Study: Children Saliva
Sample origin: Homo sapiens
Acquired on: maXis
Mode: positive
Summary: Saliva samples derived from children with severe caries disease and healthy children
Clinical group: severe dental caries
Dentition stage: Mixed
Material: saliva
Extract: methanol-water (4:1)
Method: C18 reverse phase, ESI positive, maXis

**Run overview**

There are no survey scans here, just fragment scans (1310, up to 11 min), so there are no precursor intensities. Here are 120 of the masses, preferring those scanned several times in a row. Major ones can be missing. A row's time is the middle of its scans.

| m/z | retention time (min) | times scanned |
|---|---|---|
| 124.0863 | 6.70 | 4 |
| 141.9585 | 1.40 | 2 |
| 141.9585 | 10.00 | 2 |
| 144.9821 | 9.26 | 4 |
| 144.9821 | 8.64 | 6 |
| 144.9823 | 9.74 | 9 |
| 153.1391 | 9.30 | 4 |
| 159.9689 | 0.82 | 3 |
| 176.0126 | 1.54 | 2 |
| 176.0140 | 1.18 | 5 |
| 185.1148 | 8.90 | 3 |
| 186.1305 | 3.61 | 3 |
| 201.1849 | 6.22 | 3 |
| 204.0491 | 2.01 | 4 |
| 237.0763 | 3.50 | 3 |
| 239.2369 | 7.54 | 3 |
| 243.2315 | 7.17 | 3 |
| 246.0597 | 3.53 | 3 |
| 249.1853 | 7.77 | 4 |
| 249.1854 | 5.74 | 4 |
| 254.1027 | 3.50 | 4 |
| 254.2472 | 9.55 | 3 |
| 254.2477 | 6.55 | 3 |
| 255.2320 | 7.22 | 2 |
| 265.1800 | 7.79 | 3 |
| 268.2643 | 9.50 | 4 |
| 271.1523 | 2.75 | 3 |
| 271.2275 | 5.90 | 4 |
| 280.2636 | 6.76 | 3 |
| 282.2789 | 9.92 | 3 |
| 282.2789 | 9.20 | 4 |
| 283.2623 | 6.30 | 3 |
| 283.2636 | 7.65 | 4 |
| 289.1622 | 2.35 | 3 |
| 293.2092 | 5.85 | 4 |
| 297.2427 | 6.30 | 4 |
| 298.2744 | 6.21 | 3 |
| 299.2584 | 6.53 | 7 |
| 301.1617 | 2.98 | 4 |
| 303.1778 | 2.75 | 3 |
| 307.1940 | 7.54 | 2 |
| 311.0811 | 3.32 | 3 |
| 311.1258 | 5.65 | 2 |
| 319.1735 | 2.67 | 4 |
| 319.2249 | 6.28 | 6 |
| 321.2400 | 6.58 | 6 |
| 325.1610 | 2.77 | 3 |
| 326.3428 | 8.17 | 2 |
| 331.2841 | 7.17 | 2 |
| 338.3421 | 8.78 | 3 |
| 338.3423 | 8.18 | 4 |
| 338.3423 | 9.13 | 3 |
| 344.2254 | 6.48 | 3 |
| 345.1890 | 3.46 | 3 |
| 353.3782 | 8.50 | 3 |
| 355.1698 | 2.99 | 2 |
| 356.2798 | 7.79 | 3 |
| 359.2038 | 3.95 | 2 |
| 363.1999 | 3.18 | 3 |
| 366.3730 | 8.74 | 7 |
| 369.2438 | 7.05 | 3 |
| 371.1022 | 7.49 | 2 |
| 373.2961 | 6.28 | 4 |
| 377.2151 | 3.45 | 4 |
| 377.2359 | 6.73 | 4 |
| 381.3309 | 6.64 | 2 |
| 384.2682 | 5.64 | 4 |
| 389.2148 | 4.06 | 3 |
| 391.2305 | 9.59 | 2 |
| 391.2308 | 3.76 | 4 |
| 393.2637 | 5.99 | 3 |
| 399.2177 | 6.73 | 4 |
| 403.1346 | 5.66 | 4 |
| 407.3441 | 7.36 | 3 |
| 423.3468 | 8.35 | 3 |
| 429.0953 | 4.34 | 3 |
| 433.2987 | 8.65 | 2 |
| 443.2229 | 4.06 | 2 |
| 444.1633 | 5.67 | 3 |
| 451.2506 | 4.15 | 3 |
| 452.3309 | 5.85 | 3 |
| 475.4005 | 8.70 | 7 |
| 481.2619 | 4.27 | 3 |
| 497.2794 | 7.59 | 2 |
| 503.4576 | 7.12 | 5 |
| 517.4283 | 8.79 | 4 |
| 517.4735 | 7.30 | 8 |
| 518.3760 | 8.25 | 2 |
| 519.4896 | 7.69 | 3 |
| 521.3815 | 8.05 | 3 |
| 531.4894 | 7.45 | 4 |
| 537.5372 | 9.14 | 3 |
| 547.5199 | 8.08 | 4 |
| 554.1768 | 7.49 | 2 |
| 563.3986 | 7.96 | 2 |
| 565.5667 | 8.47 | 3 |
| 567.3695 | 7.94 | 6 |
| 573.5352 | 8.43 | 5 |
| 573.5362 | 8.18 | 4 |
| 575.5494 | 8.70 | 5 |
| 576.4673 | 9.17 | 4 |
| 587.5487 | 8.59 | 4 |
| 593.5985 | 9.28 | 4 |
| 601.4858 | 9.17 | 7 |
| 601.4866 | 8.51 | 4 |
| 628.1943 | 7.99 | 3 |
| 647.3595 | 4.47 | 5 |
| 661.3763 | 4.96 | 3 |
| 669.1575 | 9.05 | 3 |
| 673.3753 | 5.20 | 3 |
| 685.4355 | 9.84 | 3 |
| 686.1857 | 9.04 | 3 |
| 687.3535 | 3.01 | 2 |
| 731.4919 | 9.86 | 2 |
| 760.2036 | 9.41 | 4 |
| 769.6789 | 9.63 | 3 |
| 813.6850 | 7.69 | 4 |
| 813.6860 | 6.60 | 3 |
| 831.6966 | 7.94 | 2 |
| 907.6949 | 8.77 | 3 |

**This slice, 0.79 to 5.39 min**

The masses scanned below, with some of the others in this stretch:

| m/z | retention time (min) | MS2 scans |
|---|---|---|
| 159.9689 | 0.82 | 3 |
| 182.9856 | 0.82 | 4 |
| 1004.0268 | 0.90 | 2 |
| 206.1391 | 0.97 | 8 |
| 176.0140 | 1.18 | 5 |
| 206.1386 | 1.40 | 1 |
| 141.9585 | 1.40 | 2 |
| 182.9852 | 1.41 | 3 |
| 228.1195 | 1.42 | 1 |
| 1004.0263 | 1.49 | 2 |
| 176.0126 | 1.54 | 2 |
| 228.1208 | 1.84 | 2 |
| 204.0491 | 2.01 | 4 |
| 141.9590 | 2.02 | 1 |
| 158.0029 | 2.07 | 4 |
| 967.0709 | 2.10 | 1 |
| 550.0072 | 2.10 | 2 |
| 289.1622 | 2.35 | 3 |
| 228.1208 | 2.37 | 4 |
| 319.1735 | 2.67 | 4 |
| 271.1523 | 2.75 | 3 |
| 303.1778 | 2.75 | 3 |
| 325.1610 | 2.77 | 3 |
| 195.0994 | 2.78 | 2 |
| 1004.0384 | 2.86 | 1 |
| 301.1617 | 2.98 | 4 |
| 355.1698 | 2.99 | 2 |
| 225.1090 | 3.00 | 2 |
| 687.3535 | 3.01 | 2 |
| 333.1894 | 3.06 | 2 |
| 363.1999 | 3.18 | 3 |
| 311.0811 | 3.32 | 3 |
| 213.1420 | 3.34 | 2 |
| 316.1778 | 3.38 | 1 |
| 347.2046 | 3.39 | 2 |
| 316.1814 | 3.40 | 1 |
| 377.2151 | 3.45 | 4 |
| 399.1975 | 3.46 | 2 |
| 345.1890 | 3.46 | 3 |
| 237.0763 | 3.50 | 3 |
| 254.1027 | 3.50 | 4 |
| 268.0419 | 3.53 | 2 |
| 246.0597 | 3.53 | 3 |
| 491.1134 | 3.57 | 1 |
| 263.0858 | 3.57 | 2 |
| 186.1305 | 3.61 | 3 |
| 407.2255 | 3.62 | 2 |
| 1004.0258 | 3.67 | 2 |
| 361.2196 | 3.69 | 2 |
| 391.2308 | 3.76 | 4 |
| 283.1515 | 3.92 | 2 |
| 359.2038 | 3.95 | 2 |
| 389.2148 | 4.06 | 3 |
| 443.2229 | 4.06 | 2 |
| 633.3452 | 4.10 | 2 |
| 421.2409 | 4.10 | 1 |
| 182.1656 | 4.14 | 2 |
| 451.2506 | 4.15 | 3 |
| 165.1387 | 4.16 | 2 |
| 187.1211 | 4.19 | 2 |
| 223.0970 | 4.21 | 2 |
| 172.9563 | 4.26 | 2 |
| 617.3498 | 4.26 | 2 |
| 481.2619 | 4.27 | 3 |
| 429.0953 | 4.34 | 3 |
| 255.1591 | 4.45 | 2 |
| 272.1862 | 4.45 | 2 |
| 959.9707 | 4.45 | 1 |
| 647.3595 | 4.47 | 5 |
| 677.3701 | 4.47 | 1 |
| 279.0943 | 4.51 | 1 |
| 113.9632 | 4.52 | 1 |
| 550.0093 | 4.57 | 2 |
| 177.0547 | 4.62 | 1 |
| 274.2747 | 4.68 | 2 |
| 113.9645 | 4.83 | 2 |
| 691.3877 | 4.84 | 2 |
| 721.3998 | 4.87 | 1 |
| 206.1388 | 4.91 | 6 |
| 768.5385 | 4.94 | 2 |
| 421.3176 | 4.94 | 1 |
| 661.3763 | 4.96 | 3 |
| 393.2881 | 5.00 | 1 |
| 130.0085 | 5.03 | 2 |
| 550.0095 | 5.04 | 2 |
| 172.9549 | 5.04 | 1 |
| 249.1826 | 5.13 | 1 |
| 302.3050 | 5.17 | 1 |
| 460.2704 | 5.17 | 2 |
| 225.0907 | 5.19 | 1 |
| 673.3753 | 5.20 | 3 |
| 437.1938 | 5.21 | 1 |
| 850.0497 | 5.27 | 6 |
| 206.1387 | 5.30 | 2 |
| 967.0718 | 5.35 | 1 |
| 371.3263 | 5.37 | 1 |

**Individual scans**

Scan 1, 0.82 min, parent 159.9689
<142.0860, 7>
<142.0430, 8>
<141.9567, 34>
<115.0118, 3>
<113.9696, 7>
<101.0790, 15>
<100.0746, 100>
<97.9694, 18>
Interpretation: Reads as inorganic or metal-containing ion. (p = 0.80)

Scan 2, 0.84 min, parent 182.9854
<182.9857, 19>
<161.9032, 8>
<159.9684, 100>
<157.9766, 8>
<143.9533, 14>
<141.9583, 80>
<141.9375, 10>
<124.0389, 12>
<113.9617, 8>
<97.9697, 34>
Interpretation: Reads as inorganic or metal-containing ion. (p = 0.80)

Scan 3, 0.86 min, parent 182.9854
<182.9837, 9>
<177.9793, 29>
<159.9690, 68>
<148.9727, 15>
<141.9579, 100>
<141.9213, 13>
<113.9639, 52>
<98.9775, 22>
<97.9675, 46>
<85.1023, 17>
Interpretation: Reads as inorganic or metal-containing ion. (p = 0.80)

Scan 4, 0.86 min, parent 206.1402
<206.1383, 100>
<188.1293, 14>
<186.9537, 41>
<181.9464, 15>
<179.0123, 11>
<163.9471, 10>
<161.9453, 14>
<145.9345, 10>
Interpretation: Ion formula C9H20NO4+; adduct and structure open. This scan alone may not settle the call.

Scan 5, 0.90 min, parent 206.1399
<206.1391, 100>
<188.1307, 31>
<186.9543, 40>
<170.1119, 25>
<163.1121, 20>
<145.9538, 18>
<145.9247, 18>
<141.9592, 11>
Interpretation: Ion formula C9H20NO4+; adduct and structure open. This scan alone may not settle the call.

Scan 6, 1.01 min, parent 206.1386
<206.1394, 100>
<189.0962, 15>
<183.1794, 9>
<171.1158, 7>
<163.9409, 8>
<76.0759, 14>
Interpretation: Best ion formula, uncertain: C9H20NO4+.

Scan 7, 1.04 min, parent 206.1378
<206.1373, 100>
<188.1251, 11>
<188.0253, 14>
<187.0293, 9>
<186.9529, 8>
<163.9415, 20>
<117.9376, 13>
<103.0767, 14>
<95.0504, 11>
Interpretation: Best ion formula, uncertain: C9H20NO4+. This scan alone may not settle the call.

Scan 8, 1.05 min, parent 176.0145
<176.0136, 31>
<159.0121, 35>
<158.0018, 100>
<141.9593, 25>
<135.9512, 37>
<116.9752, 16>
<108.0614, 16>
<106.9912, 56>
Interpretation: Reads as inorganic or metal-containing ion. This scan alone may not settle the call. (p = 0.77)

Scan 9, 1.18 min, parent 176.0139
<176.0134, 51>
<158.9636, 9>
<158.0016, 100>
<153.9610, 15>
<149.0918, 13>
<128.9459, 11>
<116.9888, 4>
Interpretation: Likely iron adduct ion: FeC5H12O3+. This scan alone may not settle the call. (p = 0.65)

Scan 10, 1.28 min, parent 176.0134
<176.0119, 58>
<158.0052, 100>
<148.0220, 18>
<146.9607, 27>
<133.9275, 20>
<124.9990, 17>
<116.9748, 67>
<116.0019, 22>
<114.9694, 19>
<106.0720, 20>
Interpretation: Likely iron adduct ion: FeC5H12O3+. This scan alone may not settle the call. (p = 0.74)

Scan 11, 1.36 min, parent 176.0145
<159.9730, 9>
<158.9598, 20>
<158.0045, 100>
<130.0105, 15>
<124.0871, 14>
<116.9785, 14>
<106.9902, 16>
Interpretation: Likely iron adduct ion: FeC5H12O3+. This scan alone may not settle the call. (p = 0.68)

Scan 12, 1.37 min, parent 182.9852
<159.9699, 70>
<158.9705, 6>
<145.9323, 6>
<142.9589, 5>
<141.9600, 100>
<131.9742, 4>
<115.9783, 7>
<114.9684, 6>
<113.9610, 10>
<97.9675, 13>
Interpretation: Reads as inorganic or metal-containing ion. (p = 0.80)

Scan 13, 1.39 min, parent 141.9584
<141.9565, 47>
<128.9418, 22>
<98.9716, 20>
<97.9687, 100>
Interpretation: Reads as inorganic or metal-containing ion. This scan alone may not settle the call. (p = 0.75)

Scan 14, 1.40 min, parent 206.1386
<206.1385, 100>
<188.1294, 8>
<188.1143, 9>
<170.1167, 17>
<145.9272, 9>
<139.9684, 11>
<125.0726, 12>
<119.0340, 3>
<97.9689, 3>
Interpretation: C9H20NO4+; most likely C9H19NO4 as [M+H]+. No structure assigned.

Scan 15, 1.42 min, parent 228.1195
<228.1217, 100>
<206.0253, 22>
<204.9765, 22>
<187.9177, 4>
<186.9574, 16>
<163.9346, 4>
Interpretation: Best ion formula, uncertain: C9H19NNaO4+. This ion alone may not settle the call.

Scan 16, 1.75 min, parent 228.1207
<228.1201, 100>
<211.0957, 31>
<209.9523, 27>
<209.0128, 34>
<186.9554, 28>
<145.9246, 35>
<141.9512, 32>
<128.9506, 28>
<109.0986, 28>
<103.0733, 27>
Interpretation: Best ion formula, uncertain: C9H19NNaO4+. This ion alone may not settle the call. Much of the strong signal is not assigned to this ion.

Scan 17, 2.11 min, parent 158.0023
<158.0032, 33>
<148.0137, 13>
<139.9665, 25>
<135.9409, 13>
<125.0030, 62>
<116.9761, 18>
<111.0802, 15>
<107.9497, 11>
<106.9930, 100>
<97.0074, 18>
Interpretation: Reads as inorganic or metal-containing ion. This scan alone may not settle the call. (p = 0.59)

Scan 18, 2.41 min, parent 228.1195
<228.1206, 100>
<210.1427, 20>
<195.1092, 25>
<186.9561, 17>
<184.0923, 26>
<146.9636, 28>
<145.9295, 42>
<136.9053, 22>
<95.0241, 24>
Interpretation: Best ion formula, uncertain: C9H19NNaO4+. This ion alone may not settle the call. Much of the strong signal is not assigned to this ion.

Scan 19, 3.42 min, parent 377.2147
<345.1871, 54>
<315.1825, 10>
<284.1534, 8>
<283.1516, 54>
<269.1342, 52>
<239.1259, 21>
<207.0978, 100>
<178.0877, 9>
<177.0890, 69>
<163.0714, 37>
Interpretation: C14H28N6O6, [M+H]+: N(COC)(COC)c1nc(N(CO)COC)nc(N(COC)COC)n1 or an isomer (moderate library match).
Fragment ions: 283.1516 C11H19N6O3+; 239.1259 C11H17N3O3+•; 177.0890 C7H9N6+

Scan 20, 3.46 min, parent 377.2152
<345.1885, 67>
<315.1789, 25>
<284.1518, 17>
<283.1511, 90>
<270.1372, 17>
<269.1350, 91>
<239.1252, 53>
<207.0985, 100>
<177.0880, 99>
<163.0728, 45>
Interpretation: C14H28N6O6, [M+H]+: COCN(CO)c1nc(N(COC)COC)nc(N(COC)COC)n1 or an isomer (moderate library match).
Fragment ions: 283.1511 C11H19N6O3+; 269.1350 C12H19N3O4+•; 239.1252 C8H19N2O6+; 163.0728 C6H7N6+

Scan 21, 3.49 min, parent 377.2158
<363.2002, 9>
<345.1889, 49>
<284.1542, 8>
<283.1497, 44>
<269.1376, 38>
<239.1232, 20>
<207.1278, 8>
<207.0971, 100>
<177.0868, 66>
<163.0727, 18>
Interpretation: C14H28N6O6, [M+H]+: COCN(CO)c1nc(N(COC)COC)nc(N(COC)COC)n1 or an isomer (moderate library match).
Fragment ions: 283.1497 C11H19N6O3+; 269.1376 C12H19N3O4+•; 239.1232 C8H19N2O6+; 207.0971 C7H15N2O5+; 177.0868 C6H13N2O4+; 163.0727 C6H7N6+

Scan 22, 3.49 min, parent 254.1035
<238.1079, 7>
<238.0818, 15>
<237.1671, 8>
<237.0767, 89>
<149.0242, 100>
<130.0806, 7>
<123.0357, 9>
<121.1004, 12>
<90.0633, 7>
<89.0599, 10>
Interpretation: Ion formula C12H16NO5+; adduct and structure open. (p = 0.99).
Fragment ions: 237.0767 C12H13O5+; 149.0242 C8H5O3+; 121.1004 C9H13+; 89.0599 C4H9O2+

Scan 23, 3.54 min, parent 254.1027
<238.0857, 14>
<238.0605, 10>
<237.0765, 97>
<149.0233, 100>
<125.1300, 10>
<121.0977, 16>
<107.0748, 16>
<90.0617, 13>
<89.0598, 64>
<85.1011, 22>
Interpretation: Ion formula C12H16NO5+; adduct and structure open. (p = 0.99).
Fragment ions: 237.0765 C12H13O5+; 149.0233 C8H5O3+; 89.0598 C4H9O2+; 85.1011 C6H13+

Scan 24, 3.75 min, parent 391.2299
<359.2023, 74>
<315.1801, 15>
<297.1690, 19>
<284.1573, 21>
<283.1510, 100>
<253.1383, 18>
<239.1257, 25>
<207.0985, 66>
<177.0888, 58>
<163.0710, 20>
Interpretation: [M+H]+ of C15H30N6O6. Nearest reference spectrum Hexa(methoxymethyl)melamine, COCN(COC)c1nc(N(COC)COC)nc(N(COC)COC)n1; the fit is partial, so an isomer is as likely. Class: Organonitrogen compounds.
Fragment ions: 359.2023 C14H27N6O5+; 315.1801 C14H25N3O5+•; 283.1510 C13H21N3O4+•; 253.1383 C9H21N2O6+; 177.0888 C7H9N6+

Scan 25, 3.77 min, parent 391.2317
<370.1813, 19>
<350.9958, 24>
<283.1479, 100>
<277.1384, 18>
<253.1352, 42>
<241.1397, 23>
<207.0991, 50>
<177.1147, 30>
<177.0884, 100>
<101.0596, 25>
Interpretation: [M+H]+ of C15H30N6O6. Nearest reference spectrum Hexa(methoxymethyl)melamine, COCN(COC)c1nc(N(COC)COC)nc(N(COC)COC)n1; the fit is partial, so an isomer is as likely. Class: Organic nitrogen compounds > Organonitrogen compounds.
Fragment ions: 207.0991 C8H11N6O+; 177.0884 C7H9N6+

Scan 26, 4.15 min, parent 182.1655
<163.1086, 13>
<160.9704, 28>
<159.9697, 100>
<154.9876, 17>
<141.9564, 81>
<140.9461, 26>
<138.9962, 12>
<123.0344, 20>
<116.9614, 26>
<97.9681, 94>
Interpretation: Best ion formula, uncertain: C10H20N3+. This ion alone may not settle the call. Much of the strong signal is not assigned to this ion.

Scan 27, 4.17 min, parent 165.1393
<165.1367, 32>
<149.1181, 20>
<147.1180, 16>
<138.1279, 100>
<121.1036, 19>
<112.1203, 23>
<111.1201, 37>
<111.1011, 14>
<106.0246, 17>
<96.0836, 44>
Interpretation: Ion formula C10H17N2+; adduct and structure open. This scan alone may not settle the call. Much of the strong signal is not assigned to this ion.

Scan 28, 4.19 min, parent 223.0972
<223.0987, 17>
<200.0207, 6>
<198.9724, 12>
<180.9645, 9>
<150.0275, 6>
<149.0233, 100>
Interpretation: C12H15O4+; most likely C12H14O4 as [M+H]+. No structure assigned. (p = 0.91).
Chance of each structure for C12H14O4 [M+H]+: Monobutyl phthalate, CCCCOC(=O)c1ccccc1C(=O)O 0.32; Diethyl phthalate, CCOC(=O)c1ccccc1C(=O)OCC 0.22; none of these 0.46
Fragment ions: 223.0987 C12H15O4+ (precursor); 149.0233 C8H5O3+

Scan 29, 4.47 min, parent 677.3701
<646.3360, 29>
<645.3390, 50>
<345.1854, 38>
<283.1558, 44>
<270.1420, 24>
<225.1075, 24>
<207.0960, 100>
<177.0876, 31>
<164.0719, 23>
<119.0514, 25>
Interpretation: Tentative formulas, best first: C32H57N2O11S+, score 0.16. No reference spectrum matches.

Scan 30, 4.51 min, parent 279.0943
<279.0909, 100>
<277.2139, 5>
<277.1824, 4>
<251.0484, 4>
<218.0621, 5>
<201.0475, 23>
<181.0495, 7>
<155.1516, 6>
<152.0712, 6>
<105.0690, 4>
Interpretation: [M+H]+ of C18H15OP, probably Triphenylphosphine oxide, O=P(c1ccccc1)(c1ccccc1)c1ccccc1.

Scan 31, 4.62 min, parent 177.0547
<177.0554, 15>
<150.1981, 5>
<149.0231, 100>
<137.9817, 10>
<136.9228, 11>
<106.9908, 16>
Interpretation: C10H9O3+; most likely C10H8O3 as [M+H]+. No structure assigned. (p = 0.89).
Chance of each structure: Monoethyl phthalate, CCOC(=O)c1ccccc1C(=O)O as [M+H-H2O]+ 0.18; 4-(1,3-dioxol-2-yl)benzaldehyde, O=Cc1ccc(C2OC=CO2)cc1 as [M+H]+ 0.08; none of these 0.74
Fragment ions: 177.0554 C10H9O3+ (precursor); 149.0231 C8H5O3+

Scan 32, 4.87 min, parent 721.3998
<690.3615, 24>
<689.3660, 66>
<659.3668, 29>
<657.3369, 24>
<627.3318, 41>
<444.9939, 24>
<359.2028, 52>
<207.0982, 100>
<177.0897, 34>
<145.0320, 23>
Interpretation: Best ion formula, uncertain: C43H53N4O6+. This scan alone may not settle the call. (p = 0.71).
Fragment ions: 689.3660 C42H49N4O5+; 659.3668 C42H49N3O4+•; 627.3318 C40H43N4O3+; 359.2028 C25H27O2+; 207.0982 C7H15N2O5+

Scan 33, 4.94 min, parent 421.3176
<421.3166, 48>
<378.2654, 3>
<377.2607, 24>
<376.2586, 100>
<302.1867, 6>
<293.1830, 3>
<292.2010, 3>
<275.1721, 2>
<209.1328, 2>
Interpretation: Neutral losses: C2H7N to 376.2586. Tentative formulas, best first: C23H41N4O3+, score 0.16. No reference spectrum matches.

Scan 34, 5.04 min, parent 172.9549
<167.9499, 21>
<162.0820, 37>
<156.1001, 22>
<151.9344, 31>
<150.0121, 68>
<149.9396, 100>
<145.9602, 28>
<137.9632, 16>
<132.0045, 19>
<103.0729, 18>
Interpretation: Reads as inorganic or metal-containing ion. This scan alone may not settle the call. (p = 0.78)

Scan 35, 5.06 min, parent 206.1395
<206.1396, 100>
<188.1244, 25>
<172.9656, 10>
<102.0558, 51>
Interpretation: C9H20NO4+; most likely C9H19NO4 as [M+H]+. No structure assigned. (p = 0.92).
Chance of each structure for C9H19NO4 [M+H]+: Dexpanthenol, CC(C)(CO)C(O)C(=O)NCCCO 0.32; 2-(hydroxymethyl)-2-propylpiperidine-3,4,5-triol, CCCC1(CO)NCC(O)C(O)C1O 0.05; none of these 0.63
Fragment ions: 206.1396 C9H20NO4+ (precursor); 102.0558 C4H8NO2+

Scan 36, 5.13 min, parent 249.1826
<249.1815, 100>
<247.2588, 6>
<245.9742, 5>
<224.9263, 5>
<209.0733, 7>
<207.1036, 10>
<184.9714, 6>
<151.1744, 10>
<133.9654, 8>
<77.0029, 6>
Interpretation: Best ion formula, uncertain: C14H26NaO2+. This ion alone may not settle the call.

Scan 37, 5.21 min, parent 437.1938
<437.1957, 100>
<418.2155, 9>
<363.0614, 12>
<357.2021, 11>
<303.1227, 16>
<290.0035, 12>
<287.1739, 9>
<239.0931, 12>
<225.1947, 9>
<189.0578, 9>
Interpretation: Ion formula C24H30NaO6+; adduct and structure open. This ion alone may not settle the call.

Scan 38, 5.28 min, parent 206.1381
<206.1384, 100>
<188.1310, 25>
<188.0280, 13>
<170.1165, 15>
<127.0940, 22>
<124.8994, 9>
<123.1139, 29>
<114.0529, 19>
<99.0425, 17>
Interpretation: Best ion formula, uncertain: C9H20NO4+.

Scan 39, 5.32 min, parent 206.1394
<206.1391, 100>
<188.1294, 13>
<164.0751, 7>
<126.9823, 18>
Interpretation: Ion formula C9H20NO4+; adduct and structure open. This scan alone may not settle the call.

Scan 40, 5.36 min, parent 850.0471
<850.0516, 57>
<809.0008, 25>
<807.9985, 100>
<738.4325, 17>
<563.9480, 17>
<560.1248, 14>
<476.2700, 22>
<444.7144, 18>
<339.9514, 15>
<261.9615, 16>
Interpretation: Neutral losses: C3H6 to 807.9985. No confident formula. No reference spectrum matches.

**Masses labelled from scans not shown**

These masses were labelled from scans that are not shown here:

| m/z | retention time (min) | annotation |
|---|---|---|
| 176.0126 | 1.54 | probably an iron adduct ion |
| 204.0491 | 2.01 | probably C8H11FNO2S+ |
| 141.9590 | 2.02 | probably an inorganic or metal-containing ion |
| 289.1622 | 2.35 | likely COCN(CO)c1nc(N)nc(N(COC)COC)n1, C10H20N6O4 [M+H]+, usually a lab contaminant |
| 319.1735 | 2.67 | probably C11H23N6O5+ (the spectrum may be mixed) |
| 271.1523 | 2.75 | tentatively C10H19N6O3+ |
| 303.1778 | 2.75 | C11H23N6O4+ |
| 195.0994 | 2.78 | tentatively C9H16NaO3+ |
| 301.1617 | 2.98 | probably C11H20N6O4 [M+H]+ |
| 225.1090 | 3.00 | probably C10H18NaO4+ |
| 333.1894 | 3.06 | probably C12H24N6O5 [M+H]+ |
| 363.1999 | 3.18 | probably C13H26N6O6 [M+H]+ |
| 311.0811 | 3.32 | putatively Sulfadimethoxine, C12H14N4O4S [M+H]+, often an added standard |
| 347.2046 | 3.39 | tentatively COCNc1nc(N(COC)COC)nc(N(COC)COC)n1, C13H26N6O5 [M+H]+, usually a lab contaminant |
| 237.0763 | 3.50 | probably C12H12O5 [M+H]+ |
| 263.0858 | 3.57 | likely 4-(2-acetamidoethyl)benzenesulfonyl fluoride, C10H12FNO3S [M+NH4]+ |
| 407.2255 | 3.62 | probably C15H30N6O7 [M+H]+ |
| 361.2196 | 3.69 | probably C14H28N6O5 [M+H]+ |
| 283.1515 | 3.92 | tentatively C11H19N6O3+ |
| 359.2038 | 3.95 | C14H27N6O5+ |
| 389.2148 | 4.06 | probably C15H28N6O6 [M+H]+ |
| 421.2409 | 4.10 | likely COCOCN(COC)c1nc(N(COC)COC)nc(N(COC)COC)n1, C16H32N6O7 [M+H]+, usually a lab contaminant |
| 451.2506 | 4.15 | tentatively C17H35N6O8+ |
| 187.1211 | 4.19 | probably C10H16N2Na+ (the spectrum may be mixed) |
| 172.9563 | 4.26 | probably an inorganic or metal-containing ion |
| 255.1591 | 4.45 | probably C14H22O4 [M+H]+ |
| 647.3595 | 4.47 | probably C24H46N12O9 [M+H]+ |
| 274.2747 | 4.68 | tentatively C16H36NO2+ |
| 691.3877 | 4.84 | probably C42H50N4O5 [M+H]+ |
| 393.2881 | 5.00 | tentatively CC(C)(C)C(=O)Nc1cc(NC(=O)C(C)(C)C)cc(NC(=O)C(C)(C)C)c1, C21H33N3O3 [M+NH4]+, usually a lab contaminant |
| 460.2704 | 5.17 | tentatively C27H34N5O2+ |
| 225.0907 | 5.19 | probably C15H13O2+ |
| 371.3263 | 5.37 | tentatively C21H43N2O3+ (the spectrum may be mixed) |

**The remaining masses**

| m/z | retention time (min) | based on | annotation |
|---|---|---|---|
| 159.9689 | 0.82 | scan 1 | probably an inorganic or metal-containing ion |
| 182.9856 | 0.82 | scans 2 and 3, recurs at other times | probably an inorganic or metal-containing ion (perhaps background, or a peak's tail) |
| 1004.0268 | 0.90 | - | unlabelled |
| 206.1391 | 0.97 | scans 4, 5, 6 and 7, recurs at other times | probably C9H20NO4+ (perhaps background, or a peak's tail) |
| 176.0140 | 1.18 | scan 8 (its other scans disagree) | probably an inorganic or metal-containing ion |
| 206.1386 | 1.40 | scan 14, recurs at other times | probably C9H19NO4 [M+H]+ (perhaps background, or a peak's tail) |
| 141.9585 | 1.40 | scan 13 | probably an inorganic or metal-containing ion |
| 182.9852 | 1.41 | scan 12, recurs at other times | probably an inorganic or metal-containing ion (perhaps background, or a peak's tail) |
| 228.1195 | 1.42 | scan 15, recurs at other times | tentatively C9H19NNaO4+ (perhaps background, or a peak's tail) |
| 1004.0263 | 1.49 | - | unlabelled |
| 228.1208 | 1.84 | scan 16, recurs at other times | tentatively C9H19NNaO4+ (the spectrum may be mixed) (perhaps background, or a peak's tail) |
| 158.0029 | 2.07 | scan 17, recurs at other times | probably an inorganic or metal-containing ion (perhaps background, or a peak's tail) |
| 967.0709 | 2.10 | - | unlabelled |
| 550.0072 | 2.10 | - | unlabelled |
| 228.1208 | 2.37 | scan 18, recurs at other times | tentatively C9H19NNaO4+ (the spectrum may be mixed) (perhaps background, or a peak's tail) |
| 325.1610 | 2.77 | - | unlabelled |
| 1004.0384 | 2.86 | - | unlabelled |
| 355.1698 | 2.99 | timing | probably [M+Na]+ of the molecule that gives 333.1894 (C12H24N6O5) |
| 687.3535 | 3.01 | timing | probably [2M+Na]+ of the molecule that gives 333.1894 (C12H24N6O5) |
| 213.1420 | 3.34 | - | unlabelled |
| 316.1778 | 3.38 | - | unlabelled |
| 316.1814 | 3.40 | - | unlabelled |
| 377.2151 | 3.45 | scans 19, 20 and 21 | tentatively COCN(CO)c1nc(N(COC)COC)nc(N(COC)COC)n1 or an isomer, C14H28N6O6 [M+H]+, usually a lab contaminant |
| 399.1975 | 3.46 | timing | probably [M+Na]+ of the molecule that gives 377.2151 (tentatively COCN(CO)c1nc(N(COC)COC)nc(N(COC)COC)n1 or an isomer), usually a lab contaminant |
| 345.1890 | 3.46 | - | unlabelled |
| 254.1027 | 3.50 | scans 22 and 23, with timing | probably [M+NH4]+ of the molecule that gives 237.0763 (C12H12O5) |
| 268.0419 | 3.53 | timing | probably [M+Na]+ of the molecule that gives 263.0858 (likely 4-(2-acetamidoethyl)benzenesulfonyl fluoride) |
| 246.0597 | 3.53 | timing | probably [M+H]+ of the molecule that gives 263.0858 (likely 4-(2-acetamidoethyl)benzenesulfonyl fluoride) |
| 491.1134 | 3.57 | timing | probably [2M+H]+ of the molecule that gives 263.0858 (likely 4-(2-acetamidoethyl)benzenesulfonyl fluoride) |
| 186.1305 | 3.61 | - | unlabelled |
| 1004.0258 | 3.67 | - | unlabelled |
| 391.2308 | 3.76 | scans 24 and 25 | tentatively Hexa(methoxymethyl)melamine or an isomer, C15H30N6O6 [M+H]+, usually a lab contaminant |
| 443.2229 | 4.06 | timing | probably [M+Na]+ of the molecule that gives 421.2409 (likely COCOCN(COC)c1nc(N(COC)COC)nc(N(COC)COC)n1), usually a lab contaminant |
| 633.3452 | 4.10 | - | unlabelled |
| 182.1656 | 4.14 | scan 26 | tentatively C10H20N3+ (the spectrum may be mixed) |
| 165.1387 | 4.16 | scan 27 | probably C10H17N2+ (the spectrum may be mixed) |
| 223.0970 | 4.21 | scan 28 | probably C12H14O4 [M+H]+ |
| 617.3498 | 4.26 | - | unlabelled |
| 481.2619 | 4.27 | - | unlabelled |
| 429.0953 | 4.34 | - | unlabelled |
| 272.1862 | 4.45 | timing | probably [M+NH4]+ of the molecule that gives 255.1591 (C14H22O4) |
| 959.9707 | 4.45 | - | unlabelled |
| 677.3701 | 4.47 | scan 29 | unlabelled |
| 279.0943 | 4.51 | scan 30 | likely Triphenylphosphine oxide, C18H15OP [M+H]+, usually a lab contaminant |
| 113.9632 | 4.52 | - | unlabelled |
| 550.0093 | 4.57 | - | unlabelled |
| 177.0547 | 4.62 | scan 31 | probably C10H8O3 [M+H]+ |
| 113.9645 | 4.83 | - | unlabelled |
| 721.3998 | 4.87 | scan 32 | tentatively C43H53N4O6+ |
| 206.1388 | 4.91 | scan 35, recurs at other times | probably C9H19NO4 [M+H]+ (perhaps background, or a peak's tail) |
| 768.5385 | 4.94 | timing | probably [2M+NH4]+ of the molecule that gives 393.2881 (C21H33N3O3), usually a lab contaminant |
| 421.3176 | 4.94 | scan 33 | unlabelled |
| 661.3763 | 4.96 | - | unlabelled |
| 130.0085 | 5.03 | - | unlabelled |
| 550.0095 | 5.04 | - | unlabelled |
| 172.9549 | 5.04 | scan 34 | probably an inorganic or metal-containing ion |
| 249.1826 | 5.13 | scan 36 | tentatively C14H26NaO2+ |
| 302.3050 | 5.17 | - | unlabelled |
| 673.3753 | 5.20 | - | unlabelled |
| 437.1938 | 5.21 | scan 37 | probably C24H30NaO6+ |
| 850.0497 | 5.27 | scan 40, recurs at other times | unlabelled (perhaps background, or a peak's tail) |
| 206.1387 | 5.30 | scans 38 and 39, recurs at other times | tentatively C9H20NO4+ (perhaps background, or a peak's tail) |
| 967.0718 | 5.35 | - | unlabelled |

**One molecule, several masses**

- At 3.06 min, 3 masses probably come from one molecule, C12H24N6O5: 333.1894 [M+H]+, 355.1698 [M+Na]+ and 687.3535 [2M+Na]+.
- At 3.45 min, 2 masses probably come from one molecule, tentatively COCN(CO)c1nc(N(COC)COC)nc(N(COC)COC)n1 or an isomer (C14H28N6O6), usually a lab contaminant: 377.2151 [M+H]+ and 399.1975 [M+Na]+.
- At 3.50 min, 2 masses probably come from one molecule, C12H12O5: 237.0763 [M+H]+ and 254.1027 [M+NH4]+.
- At 3.57 min, 4 masses probably come from one molecule, likely 4-(2-acetamidoethyl)benzenesulfonyl fluoride (C10H12FNO3S): 263.0858 [M+NH4]+, 246.0597 [M+H]+, 268.0419 [M+Na]+ and 491.1134 [2M+H]+.
- At 4.10 min, 2 masses probably come from one molecule, likely COCOCN(COC)c1nc(N(COC)COC)nc(N(COC)COC)n1 (C16H32N6O7), usually a lab contaminant: 421.2409 [M+H]+ and 443.2229 [M+Na]+.
- At 4.45 min, 2 masses probably come from one molecule, C14H22O4: 255.1591 [M+H]+ and 272.1862 [M+NH4]+.
- At 5.00 min, 2 masses probably come from one molecule, tentatively CC(C)(C)C(=O)Nc1cc(NC(=O)C(C)(C)C)cc(NC(=O)C(C)(C)C)c1 (C21H33N3O3), usually a lab contaminant: 393.2881 [M+NH4]+ and 768.5385 [2M+NH4]+.